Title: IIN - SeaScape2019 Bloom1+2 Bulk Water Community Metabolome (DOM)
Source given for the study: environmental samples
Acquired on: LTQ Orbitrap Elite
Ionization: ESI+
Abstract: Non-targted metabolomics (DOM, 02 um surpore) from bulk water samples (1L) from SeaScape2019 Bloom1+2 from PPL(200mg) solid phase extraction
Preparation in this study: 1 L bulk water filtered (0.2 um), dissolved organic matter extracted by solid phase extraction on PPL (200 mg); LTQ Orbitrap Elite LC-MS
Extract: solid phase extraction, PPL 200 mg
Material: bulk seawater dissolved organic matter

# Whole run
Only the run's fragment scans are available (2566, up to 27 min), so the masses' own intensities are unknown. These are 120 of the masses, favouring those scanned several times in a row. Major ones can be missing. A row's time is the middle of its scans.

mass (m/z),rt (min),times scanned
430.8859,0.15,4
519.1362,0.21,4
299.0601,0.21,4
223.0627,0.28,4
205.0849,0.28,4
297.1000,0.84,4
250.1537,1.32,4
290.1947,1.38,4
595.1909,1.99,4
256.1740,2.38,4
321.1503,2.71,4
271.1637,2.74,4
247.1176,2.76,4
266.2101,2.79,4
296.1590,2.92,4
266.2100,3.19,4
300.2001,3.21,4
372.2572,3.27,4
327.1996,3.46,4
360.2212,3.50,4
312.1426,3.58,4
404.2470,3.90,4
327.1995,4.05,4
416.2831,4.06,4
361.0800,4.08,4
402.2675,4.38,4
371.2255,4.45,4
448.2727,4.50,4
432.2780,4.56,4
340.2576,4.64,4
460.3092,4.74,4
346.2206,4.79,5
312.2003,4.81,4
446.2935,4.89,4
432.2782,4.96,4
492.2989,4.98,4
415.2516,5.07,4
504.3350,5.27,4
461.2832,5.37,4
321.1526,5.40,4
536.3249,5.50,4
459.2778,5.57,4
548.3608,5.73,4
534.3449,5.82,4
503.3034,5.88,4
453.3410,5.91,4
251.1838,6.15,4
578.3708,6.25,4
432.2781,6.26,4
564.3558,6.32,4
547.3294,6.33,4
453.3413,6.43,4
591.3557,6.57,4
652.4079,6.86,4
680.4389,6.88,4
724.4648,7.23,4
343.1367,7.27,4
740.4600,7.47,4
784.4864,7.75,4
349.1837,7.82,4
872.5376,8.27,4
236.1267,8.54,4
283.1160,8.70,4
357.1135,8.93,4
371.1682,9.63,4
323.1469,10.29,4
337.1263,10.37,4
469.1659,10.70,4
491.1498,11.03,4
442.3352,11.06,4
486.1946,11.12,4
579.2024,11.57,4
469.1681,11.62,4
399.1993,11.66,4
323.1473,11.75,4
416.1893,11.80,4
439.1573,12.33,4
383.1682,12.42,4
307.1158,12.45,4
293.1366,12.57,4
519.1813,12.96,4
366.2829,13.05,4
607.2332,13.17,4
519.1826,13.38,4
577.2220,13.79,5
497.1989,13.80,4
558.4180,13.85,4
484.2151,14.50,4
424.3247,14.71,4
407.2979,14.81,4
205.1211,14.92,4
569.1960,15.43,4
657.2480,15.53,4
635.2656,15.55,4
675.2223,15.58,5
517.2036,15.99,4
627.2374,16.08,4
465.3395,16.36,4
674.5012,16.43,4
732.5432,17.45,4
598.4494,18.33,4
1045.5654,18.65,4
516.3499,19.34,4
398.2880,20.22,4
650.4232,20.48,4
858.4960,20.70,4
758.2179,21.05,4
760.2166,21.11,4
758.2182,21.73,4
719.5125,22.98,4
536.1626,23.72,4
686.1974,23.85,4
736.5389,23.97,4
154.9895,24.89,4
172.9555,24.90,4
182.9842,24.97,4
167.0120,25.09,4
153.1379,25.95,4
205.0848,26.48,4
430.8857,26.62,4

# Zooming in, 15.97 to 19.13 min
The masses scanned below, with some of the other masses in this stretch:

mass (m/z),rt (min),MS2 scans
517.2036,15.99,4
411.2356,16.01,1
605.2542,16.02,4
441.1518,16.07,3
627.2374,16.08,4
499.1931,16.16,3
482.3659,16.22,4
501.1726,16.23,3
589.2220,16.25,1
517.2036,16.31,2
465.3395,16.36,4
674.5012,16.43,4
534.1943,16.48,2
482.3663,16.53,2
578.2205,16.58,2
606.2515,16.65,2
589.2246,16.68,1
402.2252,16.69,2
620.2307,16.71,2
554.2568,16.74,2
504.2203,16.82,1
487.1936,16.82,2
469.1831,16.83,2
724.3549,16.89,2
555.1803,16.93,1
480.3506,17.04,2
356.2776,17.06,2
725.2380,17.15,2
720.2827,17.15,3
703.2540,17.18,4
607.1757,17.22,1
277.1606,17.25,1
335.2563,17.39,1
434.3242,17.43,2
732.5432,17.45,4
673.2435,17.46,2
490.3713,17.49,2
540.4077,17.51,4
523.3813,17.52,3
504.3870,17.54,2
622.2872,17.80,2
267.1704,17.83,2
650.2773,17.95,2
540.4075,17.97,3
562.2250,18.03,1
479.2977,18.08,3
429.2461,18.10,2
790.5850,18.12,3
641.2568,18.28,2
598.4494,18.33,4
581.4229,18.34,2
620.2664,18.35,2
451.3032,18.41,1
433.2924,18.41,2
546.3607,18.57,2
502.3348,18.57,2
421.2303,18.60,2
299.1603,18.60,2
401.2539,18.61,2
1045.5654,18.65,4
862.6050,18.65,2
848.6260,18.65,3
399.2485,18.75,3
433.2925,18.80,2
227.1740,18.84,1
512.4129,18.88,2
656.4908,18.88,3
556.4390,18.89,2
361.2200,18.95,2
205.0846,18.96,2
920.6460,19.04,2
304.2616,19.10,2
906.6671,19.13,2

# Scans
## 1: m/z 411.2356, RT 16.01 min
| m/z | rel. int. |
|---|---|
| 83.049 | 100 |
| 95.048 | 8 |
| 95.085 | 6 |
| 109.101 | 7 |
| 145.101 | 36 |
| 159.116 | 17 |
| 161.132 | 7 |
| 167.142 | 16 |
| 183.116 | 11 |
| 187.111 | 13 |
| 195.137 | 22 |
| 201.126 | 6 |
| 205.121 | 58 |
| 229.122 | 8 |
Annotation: C22H35O7+; most likely C22H34O7 as [M+H]+. No structure assigned. Estimated probability 0.93.
Peak formulas, by exact mass:
  205.121 C13H17O2+
  201.126 C14H17O+
  195.137 C12H19O2+
  187.111 C13H15O+
  183.116 C14H15+
  167.142 C11H19O+
  161.132 C12H17+
  159.116 C12H15+
  145.101 C11H13+
  109.101 C8H13+
  95.085 C7H11+
  95.048 C6H7O+
  83.049 C5H7O+

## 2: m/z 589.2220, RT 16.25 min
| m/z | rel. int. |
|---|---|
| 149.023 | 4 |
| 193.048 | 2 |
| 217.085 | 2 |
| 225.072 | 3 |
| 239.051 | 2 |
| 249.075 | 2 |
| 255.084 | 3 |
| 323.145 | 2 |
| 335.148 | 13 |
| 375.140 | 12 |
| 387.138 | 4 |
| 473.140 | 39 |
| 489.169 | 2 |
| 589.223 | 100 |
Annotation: C28H38NaO12+; most likely C28H38O12 as [M+Na]+. No structure assigned. Estimated probability 0.95.
Peak formulas, by exact mass:
  589.223 C28H38NaO12+ (precursor)
  473.140 C22H26NaO10+ (loss of C6H12O2)
  375.140 C18H24NaO7+
  335.148 C18H23O6+
  323.145 C15H24NaO6+
  255.084 C10H16NaO6+
  239.051 C9H12NaO6+
  225.072 C9H14NaO5+
  217.085 C13H13O3+
  149.023 C8H5O3+

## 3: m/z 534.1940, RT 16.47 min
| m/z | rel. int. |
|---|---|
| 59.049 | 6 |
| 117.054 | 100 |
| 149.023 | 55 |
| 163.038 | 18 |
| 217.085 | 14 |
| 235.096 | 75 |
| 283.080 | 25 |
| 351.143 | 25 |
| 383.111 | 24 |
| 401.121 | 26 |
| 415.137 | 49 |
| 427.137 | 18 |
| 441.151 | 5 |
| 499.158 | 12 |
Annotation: Composition C26H32NO11+; not identified further. Estimated probability 0.96.
Peak formulas, by exact mass:
  499.158 C26H27O10+ (loss of H2O + NH3)
  427.137 C23H23O8+ (loss of C3H9NO3)
  415.137 C22H23O8+ (loss of C4H9NO3)
  401.121 C21H21O8+ (loss of C5H11NO3)
  383.111 C21H19O7+ (loss of C5H13NO4)
  351.143 C18H23O7+ (loss of C8H9NO4)
  283.080 C13H15O7+
  235.096 C13H15O4+
  217.085 C13H13O3+
  163.038 C9H7O3+
  149.023 C8H5O3+
  117.054 C5H9O3+
  59.049 C3H7O+

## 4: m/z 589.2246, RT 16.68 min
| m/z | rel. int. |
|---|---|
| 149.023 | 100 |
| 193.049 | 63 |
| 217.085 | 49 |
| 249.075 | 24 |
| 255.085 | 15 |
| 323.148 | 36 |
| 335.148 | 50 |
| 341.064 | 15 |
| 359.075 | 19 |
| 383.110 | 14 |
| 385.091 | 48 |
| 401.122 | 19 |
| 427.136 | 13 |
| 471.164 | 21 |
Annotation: Ion formula probably C30H37O12+. Estimated probability 0.82.
Peak formulas, by exact mass:
  471.164 C25H27O9+ (loss of C5H10O3)
  427.136 C23H23O8+ (loss of C7H14O4)
  401.122 C21H21O8+ (loss of C9H16O4)
  385.091 C20H17O8+
  383.110 C21H19O7+
  359.075 C18H15O8+
  341.064 C18H13O7+
  335.148 C18H23O6+
  323.148 C17H23O6+
  255.085 C12H15O6+
  249.075 C13H13O5+
  217.085 C13H13O3+
  193.049 C10H9O4+
  149.023 C8H5O3+

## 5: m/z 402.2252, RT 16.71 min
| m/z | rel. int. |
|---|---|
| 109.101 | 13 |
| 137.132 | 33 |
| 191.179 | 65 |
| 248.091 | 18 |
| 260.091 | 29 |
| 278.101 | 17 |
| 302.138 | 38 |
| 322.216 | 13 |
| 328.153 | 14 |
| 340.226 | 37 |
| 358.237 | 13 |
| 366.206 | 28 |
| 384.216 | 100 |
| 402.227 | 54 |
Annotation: Composition C23H32NO5+; not identified further. Estimated probability 1.00.
Peak formulas, by exact mass:
  402.227 C23H32NO5+ (precursor)
  384.216 C23H30NO4+ (loss of H2O)
  366.206 C23H28NO3+ (loss of 2 H2O)
  358.237 C22H32NO3+ (loss of CO2)
  340.226 C22H30NO2+ (loss of CH2O3)
  328.153 C19H22NO4+ (loss of C4H10O)
  322.216 C22H28NO+ (loss of CH4O4)
  302.138 C17H20NO4+ (loss of C6H12O)
  278.101 C14H16NO5+ (loss of C9H16)
  260.091 C14H14NO4+ (loss of C9H18O)
  248.091 C13H14NO4+ (loss of C10H18O)
  191.179 C14H23+
  137.132 C10H17+
  109.101 C8H13+

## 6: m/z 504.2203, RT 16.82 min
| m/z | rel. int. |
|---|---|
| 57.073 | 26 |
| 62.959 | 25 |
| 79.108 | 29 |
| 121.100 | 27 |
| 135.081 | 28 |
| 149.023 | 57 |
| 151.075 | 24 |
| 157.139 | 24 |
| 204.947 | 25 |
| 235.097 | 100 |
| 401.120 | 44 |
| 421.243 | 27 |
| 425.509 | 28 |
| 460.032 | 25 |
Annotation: Composition C26H34NO9+; not identified further. A better scan would help confirm this.

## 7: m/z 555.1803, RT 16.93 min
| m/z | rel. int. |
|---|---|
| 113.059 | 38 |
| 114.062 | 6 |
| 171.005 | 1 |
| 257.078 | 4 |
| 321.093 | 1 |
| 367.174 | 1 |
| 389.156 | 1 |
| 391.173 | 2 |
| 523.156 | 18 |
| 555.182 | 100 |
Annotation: C27H32NaO11+; most likely C27H32O11 as [M+Na]+. No structure assigned. Estimated probability 0.94.
Peak formulas, by exact mass:
  555.182 C27H32NaO11+ (precursor)
  523.156 C26H28NaO10+ (loss of CH4O)
  391.173 C21H27O7+ (loss of C6H5NaO4)
  257.078 C13H14NaO4+
  113.059 C6H9O2+

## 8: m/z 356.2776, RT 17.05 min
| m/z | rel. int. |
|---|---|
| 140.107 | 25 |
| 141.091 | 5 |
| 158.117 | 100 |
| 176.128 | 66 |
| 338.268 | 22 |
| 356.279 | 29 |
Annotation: Composition C20H38NO4+; not identified further. Estimated probability 1.00.
Peak formulas, by exact mass:
  356.279 C20H38NO4+ (precursor)
  338.268 C20H36NO3+ (loss of H2O)
  176.128 C8H18NO3+ (loss of C12H20O)
  158.117 C8H16NO2+ (loss of C12H22O2)
  141.091 C8H13O2+
  140.107 C8H14NO+

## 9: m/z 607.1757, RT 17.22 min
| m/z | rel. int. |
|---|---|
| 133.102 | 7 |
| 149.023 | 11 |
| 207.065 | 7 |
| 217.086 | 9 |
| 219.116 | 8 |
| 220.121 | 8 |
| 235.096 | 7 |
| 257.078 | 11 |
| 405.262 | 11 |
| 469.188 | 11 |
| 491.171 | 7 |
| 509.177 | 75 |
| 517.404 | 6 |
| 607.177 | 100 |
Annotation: C30H32NaO12+; most likely C30H32O12 as [M+Na]+. No structure assigned. Estimated probability 0.91.
Peak formulas, by exact mass:
  607.177 C30H32NaO12+ (precursor)
  509.177 C26H30NaO9+ (loss of C4H2O3)
  257.078 C13H14NaO4+
  235.096 C13H15O4+
  219.116 C17H15+
  217.086 C13H13O3+
  207.065 C11H11O4+
  149.023 C8H5O3+
  133.102 C10H13+

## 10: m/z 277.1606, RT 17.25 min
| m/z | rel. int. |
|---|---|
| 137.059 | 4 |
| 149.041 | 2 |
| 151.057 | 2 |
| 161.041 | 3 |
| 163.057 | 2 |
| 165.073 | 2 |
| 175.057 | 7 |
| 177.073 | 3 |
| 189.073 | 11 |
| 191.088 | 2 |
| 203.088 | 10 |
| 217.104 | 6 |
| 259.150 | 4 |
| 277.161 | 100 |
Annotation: Composition C17H25OS+; not identified further. Estimated probability 0.91.
Peak formulas, by exact mass:
  277.161 C17H25OS+ (precursor)
  259.150 C17H23S+ (loss of H2O)
  217.104 C14H17S+ (loss of C3H8O)
  203.088 C13H15S+ (loss of C4H10O)
  191.088 C12H15S+ (loss of C5H10O)
  189.073 C12H13S+ (loss of C5H12O)
  177.073 C11H13S+ (loss of C6H12O)
  175.057 C11H11S+ (loss of C6H14O)
  165.073 C10H13S+ (loss of C7H12O)
  163.057 C10H11S+ (loss of C7H14O)
  161.041 C10H9S+ (loss of C7H16O)
  151.057 C9H11S+ (loss of C8H14O)
  149.041 C9H9S+ (loss of C8H16O)

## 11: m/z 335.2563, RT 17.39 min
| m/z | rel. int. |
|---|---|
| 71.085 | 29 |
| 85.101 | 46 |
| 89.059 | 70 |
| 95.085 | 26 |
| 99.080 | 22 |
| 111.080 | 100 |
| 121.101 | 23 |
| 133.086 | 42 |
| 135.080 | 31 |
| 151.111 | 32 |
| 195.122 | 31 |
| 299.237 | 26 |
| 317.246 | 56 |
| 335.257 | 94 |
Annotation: C21H35O3+; most likely C21H34O3 as [M+H]+. No structure assigned. Estimated probability 0.91.
Peak formulas, by exact mass:
  335.257 C21H35O3+ (precursor)
  317.246 C21H33O2+ (loss of H2O)
  299.237 C21H31O+ (loss of 2 H2O)
  151.111 C10H15O+ (loss of C11H20O2)
  135.080 C9H11O+
  121.101 C9H13+
  111.080 C7H11O+
  99.080 C6H11O+
  95.085 C7H11+
  85.101 C6H13+
  71.085 C5H11+

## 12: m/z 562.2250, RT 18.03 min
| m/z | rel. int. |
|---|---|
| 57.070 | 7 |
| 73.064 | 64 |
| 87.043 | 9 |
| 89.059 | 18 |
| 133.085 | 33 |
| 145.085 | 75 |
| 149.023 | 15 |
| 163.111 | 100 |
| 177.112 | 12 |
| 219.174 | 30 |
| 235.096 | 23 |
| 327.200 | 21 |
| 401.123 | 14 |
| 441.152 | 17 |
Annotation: C28H36NO11+; most likely C28H32O11 as [M+NH4]+. No structure assigned. A better scan would help confirm this. Estimated probability 0.92.
Peak formulas, by exact mass:
  441.152 C24H25O8+ (loss of C4H11NO3)
  235.096 C13H15O4+
  219.174 C15H23O+
  177.112 C8H17O4+
  163.111 C11H15O+
  149.023 C8H5O3+
  145.085 C7H13O3+
  133.085 C6H13O3+
  89.059 C4H9O2+
  87.043 C4H7O2+
  73.064 C4H9O+
  57.070 C4H9+

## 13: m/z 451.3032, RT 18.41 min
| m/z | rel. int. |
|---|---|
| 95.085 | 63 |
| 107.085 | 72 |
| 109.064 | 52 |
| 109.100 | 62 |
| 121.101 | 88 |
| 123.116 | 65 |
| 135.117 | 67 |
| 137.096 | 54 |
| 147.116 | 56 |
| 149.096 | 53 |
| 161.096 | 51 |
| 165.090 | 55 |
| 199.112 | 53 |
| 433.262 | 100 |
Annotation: Composition C26H43O6+; not identified further. Another ion of the same compound would help confirm this. Estimated probability 0.93.
Peak formulas, by exact mass:
  199.112 C14H15O+
  165.090 C10H13O2+
  161.096 C11H13O+
  149.096 C10H13O+
  147.116 C11H15+
  137.096 C9H13O+
  135.117 C10H15+
  123.116 C9H15+
  121.101 C9H13+
  109.100 C8H13+
  109.064 C7H9O+
  107.085 C8H11+
  95.085 C7H11+

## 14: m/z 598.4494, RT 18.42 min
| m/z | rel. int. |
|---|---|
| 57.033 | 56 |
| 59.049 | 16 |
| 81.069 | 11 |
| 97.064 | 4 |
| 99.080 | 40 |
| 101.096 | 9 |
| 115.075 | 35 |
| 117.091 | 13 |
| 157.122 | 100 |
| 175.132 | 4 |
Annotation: C30H64NO10+; most likely C30H60O10 as [M+NH4]+. No structure assigned. Estimated probability 0.94.
Ranked candidates for C30H60O10 [M+NH4]+:
  C=CCOCC(C)OCC(C)OCC(C)OCC(C)OCC(C)OCC(C)OCC(C)OCC(C)OCC(C)O (in silico), p=0.18
  C=CCOC(C)COC(C)COC(C)COC(C)COC(C)COC(C)COC(C)COC(C)COC(C)CO (in silico), p=0.05
  other, p=0.77
Peak formulas, by exact mass:
  175.132 C9H19O3+
  157.122 C9H17O2+
  117.091 C6H13O2+
  115.075 C6H11O2+
  101.096 C6H13O+
  99.080 C6H11O+
  97.064 C6H9O+
  81.069 C6H9+
  59.049 C3H7O+
  57.033 C3H5O+

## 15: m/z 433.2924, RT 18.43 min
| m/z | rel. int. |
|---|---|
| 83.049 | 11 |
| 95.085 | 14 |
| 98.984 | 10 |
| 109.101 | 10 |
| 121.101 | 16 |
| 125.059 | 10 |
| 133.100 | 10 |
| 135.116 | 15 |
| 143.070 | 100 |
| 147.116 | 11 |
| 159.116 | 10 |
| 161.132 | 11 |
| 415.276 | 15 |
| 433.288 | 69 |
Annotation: Candidate ion formulas, none certain: C26H41O5+ 0.80. Under C26H41O5+: assigned product ions: 161.132 C12H17+, 159.116 C12H15+, 147.116 C11H15+, 143.070 C7H11O3+, 135.116 C10H15+, 133.100 C10H13+, 125.059 C7H9O2+, 121.101 C9H13+, 109.101 C8H13+, 95.085 C7H11+, 83.049 C5H7O+. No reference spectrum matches.

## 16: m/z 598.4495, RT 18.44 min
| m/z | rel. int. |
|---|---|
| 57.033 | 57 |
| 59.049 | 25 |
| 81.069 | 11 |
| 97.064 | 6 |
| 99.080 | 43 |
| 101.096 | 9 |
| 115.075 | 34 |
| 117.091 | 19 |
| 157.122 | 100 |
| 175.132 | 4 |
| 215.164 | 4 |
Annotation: C30H64NO10+; most likely C30H60O10 as [M+NH4]+. No structure assigned. Estimated probability 0.94. Likely class: Organooxygen compounds.
Ranked candidates for C30H60O10 [M+NH4]+:
  C=CCOCC(C)OCC(C)OCC(C)OCC(C)OCC(C)OCC(C)OCC(C)OCC(C)OCC(C)O (in silico), p=0.18
  C=CCOC(C)COC(C)COC(C)COC(C)COC(C)COC(C)COC(C)COC(C)COC(C)CO (in silico), p=0.05
  other, p=0.77
Peak formulas, by exact mass:
  215.164 C12H23O3+
  175.132 C9H19O3+
  157.122 C9H17O2+
  117.091 C6H13O2+
  115.075 C6H11O2+
  101.096 C6H13O+
  99.080 C6H11O+
  97.064 C6H9O+
  81.069 C6H9+
  59.049 C3H7O+
  57.033 C3H5O+

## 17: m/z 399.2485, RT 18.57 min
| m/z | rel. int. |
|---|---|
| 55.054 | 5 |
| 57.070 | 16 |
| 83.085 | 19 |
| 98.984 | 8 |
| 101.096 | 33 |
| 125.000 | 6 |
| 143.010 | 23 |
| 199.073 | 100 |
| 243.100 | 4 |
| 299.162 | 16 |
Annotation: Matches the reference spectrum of Tri(butoxyethyl)phosphate. Formula C18H39O7P, ion [M+H]+, structure CCCCOCCOP(=O)(OCCOCCCC)OCCOCCCC.
Peak formulas, by exact mass:
  299.162 C12H28O6P+ (loss of C6H12O)
  199.073 C6H16O5P+
  143.010 C2H8O5P+
  125.000 C2H6O4P+
  101.096 C6H13O+
  98.984 H4O4P+
  83.085 C6H11+
  57.070 C4H9+

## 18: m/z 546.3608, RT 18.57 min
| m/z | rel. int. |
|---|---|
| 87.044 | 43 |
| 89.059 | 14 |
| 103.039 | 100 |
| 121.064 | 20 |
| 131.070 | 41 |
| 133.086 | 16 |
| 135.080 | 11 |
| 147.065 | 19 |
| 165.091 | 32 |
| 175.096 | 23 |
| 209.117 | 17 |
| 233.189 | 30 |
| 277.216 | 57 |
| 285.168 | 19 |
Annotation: C28H52NO9+; most likely C28H48O9 as [M+NH4]+. No structure assigned. Estimated probability 0.99. Likely class: Benzene and substituted derivatives.
Ranked candidates for C28H48O9 [M+NH4]+:
  CC(C)(C)CC(C)(C)c1ccc(OCCOCCOCCOCCOCCOCCOCC(=O)O)cc1 (in silico), p=0.22
  CCCCCCCCc1ccc(OCCOCCOCCOCCOCCOCCOCC(=O)O)cc1, p=0.06
  other, p=0.72
Peak formulas, by exact mass:
  285.168 C15H25O5+
  277.216 C18H29O2+
  233.189 C16H25O+
  209.117 C12H17O3+
  175.096 C8H15O4+
  165.091 C10H13O2+
  147.065 C6H11O4+
  135.080 C9H11O+
  133.086 C6H13O3+
  131.070 C6H11O3+
  121.064 C8H9O+
  103.039 C4H7O3+
  89.059 C4H9O2+
  87.044 C4H7O2+

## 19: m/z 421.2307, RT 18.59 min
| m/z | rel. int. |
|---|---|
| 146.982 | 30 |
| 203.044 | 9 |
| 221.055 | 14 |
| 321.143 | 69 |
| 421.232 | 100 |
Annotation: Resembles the [M+Na]+ spectrum of a known compound (CCCCOCCOP(=O)(OCCOCCCC)OCCOCCC(C)O, m/z 437.2275); the precursor differs by -O. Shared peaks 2, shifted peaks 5. So [M+Na]+ of C18H39O7P. Suggests one oxygen fewer (a deoxy form). The link is tentative.
Peak formulas, by exact mass:
  421.232 C18H39NaO7P+ (precursor)
  321.143 C12H27NaO6P+ (loss of C6H12O)
  221.055 C6H15NaO5P+
  203.044 C6H13NaO4P+
  146.982 C2H5NaO4P+

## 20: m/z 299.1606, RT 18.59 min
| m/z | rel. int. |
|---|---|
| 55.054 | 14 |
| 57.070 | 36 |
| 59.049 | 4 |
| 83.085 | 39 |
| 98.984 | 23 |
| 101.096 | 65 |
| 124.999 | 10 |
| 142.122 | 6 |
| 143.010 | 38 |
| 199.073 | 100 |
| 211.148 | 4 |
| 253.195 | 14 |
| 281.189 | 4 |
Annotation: C12H27O6P, seen as [M+H]+. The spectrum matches Bis(2-butoxyethyl) hydrogen phosphate, O=P(O)(OCCOCCCC)OCCOCCCC (MSI level 2).
Peak formulas, by exact mass:
  199.073 C6H16O5P+ (loss of C6H12O)
  143.010 C2H8O5P+ (loss of C10H20O)
  101.096 C6H13O+ (loss of C6H15O5P)
  98.984 H4O4P+
  83.085 C6H11+
  59.049 C3H7O+
  57.070 C4H9+
  55.054 C4H7+

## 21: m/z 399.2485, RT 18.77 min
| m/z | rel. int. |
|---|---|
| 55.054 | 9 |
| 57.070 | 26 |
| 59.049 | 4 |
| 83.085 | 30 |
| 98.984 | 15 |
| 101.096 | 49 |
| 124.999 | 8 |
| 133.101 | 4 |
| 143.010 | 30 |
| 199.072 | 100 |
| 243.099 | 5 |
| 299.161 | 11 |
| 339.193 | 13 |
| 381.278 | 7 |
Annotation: C18H39O7P, seen as [M+H]+; assigned to Tri(butoxyethyl)phosphate, CCCCOCCOP(=O)(OCCOCCCC)OCCOCCCC. Estimated probability 0.93. Likely class: Organic phosphoric acids and derivatives.
Ranked candidates for C18H39O7P [M+H]+:
  Tri(butoxyethyl)phosphate, CCCCOCCOP(=O)(OCCOCCCC)OCCOCCCC, p=0.93
  other, p=0.07
Peak formulas, by exact mass:
  339.193 C15H32O6P+ (loss of C3H8O)
  299.161 C12H28O6P+ (loss of C6H12O)
  243.099 C8H20O6P+ (loss of C10H20O)
  199.072 C6H16O5P+
  143.010 C2H8O5P+
  133.101 C10H13+
  124.999 C2H6O4P+
  101.096 C6H13O+
  98.984 H4O4P+
  83.085 C6H11+
  59.049 C3H7O+
  57.070 C4H9+
  55.054 C4H7+

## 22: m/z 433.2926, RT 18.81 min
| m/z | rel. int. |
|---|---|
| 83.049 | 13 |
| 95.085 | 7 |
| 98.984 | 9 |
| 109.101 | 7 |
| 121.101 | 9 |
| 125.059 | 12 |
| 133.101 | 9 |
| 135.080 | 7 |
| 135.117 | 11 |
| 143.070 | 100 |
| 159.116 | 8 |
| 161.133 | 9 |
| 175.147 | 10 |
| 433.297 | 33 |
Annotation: Composition C26H41O5+; not identified further. Estimated probability 1.00.
Peak formulas, by exact mass:
  433.297 C26H41O5+ (precursor)
  175.147 C13H19+
  161.133 C12H17+
  159.116 C12H15+
  143.070 C7H11O3+
  135.117 C10H15+
  135.080 C9H11O+
  133.101 C10H13+
  125.059 C7H9O2+
  121.101 C9H13+
  109.101 C8H13+
  95.085 C7H11+
  83.049 C5H7O+

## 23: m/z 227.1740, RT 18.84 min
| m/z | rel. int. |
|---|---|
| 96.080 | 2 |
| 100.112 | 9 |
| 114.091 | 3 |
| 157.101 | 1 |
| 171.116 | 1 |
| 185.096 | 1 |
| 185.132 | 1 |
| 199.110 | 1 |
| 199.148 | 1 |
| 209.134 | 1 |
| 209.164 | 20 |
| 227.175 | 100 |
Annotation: C12H23N2O2+; most likely C12H22N2O2 as [M+H]+. No structure assigned. Estimated probability 0.91.
Ranked candidates for C12H22N2O2 [M+H]+:
  1,8-diazacyclotetradeca-7,14-diene-7,14-diol, OC1=NCCCCCC(O)=NCCCCC1, p=0.40
  1,8-diazacyclotetradecane-2,7-dione, O=C1CCCCC(=O)NCCCCCCN1, p=0.11
  6-(3,4,5,6-tetrahydro-2H-azepin-7-ylamino)hexanoic acid, O=C(O)CCCCCNC1=NCCCCC1, p=0.06
  other, p=0.43
Peak formulas, by exact mass:
  227.175 C12H23N2O2+ (precursor)
  209.164 C12H21N2O+ (loss of H2O)
  114.091 C6H12NO+ (loss of C6H11NO)
  100.112 C6H14N+ (loss of C6H9NO2)
  96.080 C6H10N+ (loss of C6H13NO2)

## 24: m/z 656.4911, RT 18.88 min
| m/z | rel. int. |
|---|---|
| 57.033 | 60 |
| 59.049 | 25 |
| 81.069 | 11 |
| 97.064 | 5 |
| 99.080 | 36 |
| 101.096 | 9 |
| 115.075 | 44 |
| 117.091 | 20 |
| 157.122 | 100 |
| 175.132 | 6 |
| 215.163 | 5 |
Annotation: C33H70NO11+; most likely C33H66O11 as [M+NH4]+. No structure assigned. Estimated probability 0.95. Likely class: Organooxygen compounds.
Ranked candidates for C33H66O11 [M+NH4]+:
  C=CCOCC(C)OCC(C)OCC(C)OCC(C)OCC(C)OCC(C)OCC(C)OCC(C)OCC(C)OCC(C)O (in silico), p=0.10
  C=CCOC(C)COC(C)COC(C)COC(C)COC(C)COC(C)COC(C)COC(C)COC(C)COC(C)CO (in silico), p=0.08
  CCC(C)(C)C(=O)OCC(C)OCC(C)OCC(C)OCC(C)OCC(C)OCC(C)OCC(C)OCC(C)OCC(C)O, p=0.03
  C=CCOCCCOCCCOCCCOCCCOCCCOCCCOCCCOCCCOCCCOCC(C)O, p=0.03
  other, p=0.76
Peak formulas, by exact mass:
  215.163 C12H23O3+
  175.132 C9H19O3+
  157.122 C9H17O2+
  117.091 C6H13O2+
  115.075 C6H11O2+
  101.096 C6H13O+
  99.080 C6H11O+
  97.064 C6H9O+
  81.069 C6H9+
  59.049 C3H7O+
  57.033 C3H5O+

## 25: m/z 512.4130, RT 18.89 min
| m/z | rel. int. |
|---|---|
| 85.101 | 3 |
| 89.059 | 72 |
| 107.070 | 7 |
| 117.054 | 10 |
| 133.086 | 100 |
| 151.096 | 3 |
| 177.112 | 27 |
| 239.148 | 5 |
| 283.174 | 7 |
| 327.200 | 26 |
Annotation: C26H58NO8+; most likely C26H54O8 as [M+NH4]+. No structure assigned. Estimated probability 0.95. Likely class: Organooxygen compounds.
Peak formulas, by exact mass:
  327.200 C14H31O8+ (loss of C12H27N)
  283.174 C12H27O7+
  239.148 C10H23O6+
  177.112 C8H17O4+
  133.086 C6H13O3+
  117.054 C5H9O3+
  107.070 C4H11O3+
  89.059 C4H9O2+

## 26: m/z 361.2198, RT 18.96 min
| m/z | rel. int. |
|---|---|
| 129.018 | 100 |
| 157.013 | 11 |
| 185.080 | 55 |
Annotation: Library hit: Tributyl citrate; C18H32O7; [M+H]+; C(O)(CC(=O)OCCCC)(CC(=O)OCCCC)C(=O)OCCCC. (Organic acids and derivatives / Carboxylic acids and derivatives).
Peak formulas, by exact mass:
  185.080 C9H13O4+ (loss of C9H20O3)
  157.013 C6H5O5+
  129.018 C5H5O4+

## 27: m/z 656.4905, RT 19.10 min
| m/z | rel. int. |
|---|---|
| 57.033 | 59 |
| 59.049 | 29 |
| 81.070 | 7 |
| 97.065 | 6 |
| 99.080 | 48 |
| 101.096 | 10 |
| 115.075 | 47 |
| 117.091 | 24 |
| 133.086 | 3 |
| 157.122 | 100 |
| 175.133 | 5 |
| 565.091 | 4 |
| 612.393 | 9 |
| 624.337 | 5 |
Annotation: C33H70NO11+; most likely C33H66O11 as [M+NH4]+. No structure assigned. Estimated probability 0.94. Likely class: Organooxygen compounds.
Ranked candidates for C33H66O11 [M+NH4]+:
  C=CCOCC(C)OCC(C)OCC(C)OCC(C)OCC(C)OCC(C)OCC(C)OCC(C)OCC(C)OCC(C)O (in silico), p=0.10
  C=CCOC(C)COC(C)COC(C)COC(C)COC(C)COC(C)COC(C)COC(C)COC(C)COC(C)CO (in silico), p=0.08
  CCC(C)(C)C(=O)OCC(C)OCC(C)OCC(C)OCC(C)OCC(C)OCC(C)OCC(C)OCC(C)OCC(C)O, p=0.03
  C=CCOCCCOCCCOCCCOCCCOCCCOCCCOCCCOCCCOCCCOCC(C)O, p=0.03
  other, p=0.76
Peak formulas, by exact mass:
  175.133 C9H19O3+
  157.122 C9H17O2+
  117.091 C6H13O2+
  115.075 C6H11O2+
  101.096 C6H13O+
  99.080 C6H11O+
  97.065 C6H9O+
  81.070 C6H9+
  59.049 C3H7O+
  57.033 C3H5O+

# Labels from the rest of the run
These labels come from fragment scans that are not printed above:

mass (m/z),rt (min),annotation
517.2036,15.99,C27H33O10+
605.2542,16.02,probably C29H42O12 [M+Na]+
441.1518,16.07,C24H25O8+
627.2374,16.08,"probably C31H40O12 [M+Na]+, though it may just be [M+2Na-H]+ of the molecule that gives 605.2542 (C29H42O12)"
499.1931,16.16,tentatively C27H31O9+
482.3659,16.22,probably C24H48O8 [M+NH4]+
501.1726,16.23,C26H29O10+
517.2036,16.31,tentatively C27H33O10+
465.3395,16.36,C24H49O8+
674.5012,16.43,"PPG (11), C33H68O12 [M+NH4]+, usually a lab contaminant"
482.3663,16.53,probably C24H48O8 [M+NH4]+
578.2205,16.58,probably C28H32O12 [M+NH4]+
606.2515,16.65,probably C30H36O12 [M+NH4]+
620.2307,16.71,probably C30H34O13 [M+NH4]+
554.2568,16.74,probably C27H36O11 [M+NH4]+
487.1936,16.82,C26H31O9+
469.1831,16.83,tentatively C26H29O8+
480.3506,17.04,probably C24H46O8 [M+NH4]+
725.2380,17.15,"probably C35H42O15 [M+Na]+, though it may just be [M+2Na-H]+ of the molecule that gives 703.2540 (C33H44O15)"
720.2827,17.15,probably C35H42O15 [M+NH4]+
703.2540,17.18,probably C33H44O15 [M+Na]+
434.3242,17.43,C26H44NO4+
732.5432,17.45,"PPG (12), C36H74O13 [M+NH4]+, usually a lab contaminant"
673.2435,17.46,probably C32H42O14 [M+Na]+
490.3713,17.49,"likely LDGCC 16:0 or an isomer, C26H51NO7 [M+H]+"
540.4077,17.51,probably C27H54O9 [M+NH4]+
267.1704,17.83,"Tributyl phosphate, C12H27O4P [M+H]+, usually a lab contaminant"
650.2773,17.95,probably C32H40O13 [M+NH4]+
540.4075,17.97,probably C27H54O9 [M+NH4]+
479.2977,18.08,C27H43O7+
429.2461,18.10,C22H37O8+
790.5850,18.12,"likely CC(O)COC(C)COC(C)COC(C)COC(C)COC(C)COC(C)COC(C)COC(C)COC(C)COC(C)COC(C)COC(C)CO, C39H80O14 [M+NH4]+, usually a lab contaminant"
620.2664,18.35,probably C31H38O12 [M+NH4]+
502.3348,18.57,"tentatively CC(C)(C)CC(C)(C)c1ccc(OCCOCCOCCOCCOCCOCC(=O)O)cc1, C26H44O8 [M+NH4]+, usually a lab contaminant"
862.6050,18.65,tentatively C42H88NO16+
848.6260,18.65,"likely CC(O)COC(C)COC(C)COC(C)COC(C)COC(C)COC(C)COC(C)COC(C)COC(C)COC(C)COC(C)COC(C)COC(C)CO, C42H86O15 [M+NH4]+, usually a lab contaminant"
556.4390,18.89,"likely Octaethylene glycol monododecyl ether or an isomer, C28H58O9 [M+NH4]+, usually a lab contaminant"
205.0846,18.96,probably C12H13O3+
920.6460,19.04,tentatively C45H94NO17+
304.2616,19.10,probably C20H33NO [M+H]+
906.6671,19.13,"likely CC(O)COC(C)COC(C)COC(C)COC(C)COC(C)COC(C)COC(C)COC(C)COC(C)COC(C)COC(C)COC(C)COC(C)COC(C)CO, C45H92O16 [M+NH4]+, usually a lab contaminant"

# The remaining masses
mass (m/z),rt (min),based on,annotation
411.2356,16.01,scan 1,probably C22H34O7 [M+H]+
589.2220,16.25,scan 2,probably C28H38O12 [M+Na]+
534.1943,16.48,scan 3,C26H32NO11+
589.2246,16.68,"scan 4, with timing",probably [M+H]+ of the molecule that gives 606.2515 (C30H36O12)
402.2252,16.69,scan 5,C23H32NO5+
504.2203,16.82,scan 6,probably C26H34NO9+
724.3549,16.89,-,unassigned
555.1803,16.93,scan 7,probably C27H32O11 [M+Na]+
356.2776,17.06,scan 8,C20H38NO4+
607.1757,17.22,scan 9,probably C30H32O12 [M+Na]+
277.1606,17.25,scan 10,C17H25OS+
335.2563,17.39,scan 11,probably C21H34O3 [M+H]+
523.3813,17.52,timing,probably [M+H]+ of the molecule that gives 540.4077 (C27H54O9)
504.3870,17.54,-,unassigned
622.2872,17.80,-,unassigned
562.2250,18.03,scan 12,probably C28H32O11 [M+NH4]+
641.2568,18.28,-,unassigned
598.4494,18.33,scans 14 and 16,probably C30H60O10 [M+NH4]+
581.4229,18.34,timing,probably [M+H]+ of the molecule that gives 598.4494 (C30H60O10)
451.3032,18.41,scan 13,probably C26H43O6+
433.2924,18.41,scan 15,unassigned
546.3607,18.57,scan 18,probably C28H48O9 [M+NH4]+
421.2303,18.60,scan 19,probably C18H39O7P [M+Na]+
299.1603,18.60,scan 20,"putatively Bis(2-butoxyethyl) hydrogen phosphate, C12H27O6P [M+H]+, usually a lab contaminant"
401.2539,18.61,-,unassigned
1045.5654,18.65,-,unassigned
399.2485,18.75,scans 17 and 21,"putatively Tri(butoxyethyl)phosphate, C18H39O7P [M+H]+, usually a lab contaminant"
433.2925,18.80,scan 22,C26H41O5+
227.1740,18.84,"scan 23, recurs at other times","probably C12H22N2O2 [M+H]+ (perhaps background, or a peak's tail)"
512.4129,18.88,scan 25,probably C26H54O8 [M+NH4]+
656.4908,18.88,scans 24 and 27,probably C33H66O11 [M+NH4]+
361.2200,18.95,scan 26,"putatively Tributyl citrate, C18H32O7 [M+H]+, usually a lab contaminant"

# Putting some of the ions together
- At 16.65 min, 2 masses probably come from one molecule, C30H36O12: 606.2515 [M+NH4]+ and 589.2246 [M+H]+.
- At 17.51 min, 2 masses probably come from one molecule, C27H54O9: 540.4077 [M+NH4]+ and 523.3813 [M+H]+.
- At 18.33 min, 2 masses probably come from one molecule, C30H60O10: 598.4494 [M+NH4]+ and 581.4229 [M+H]+.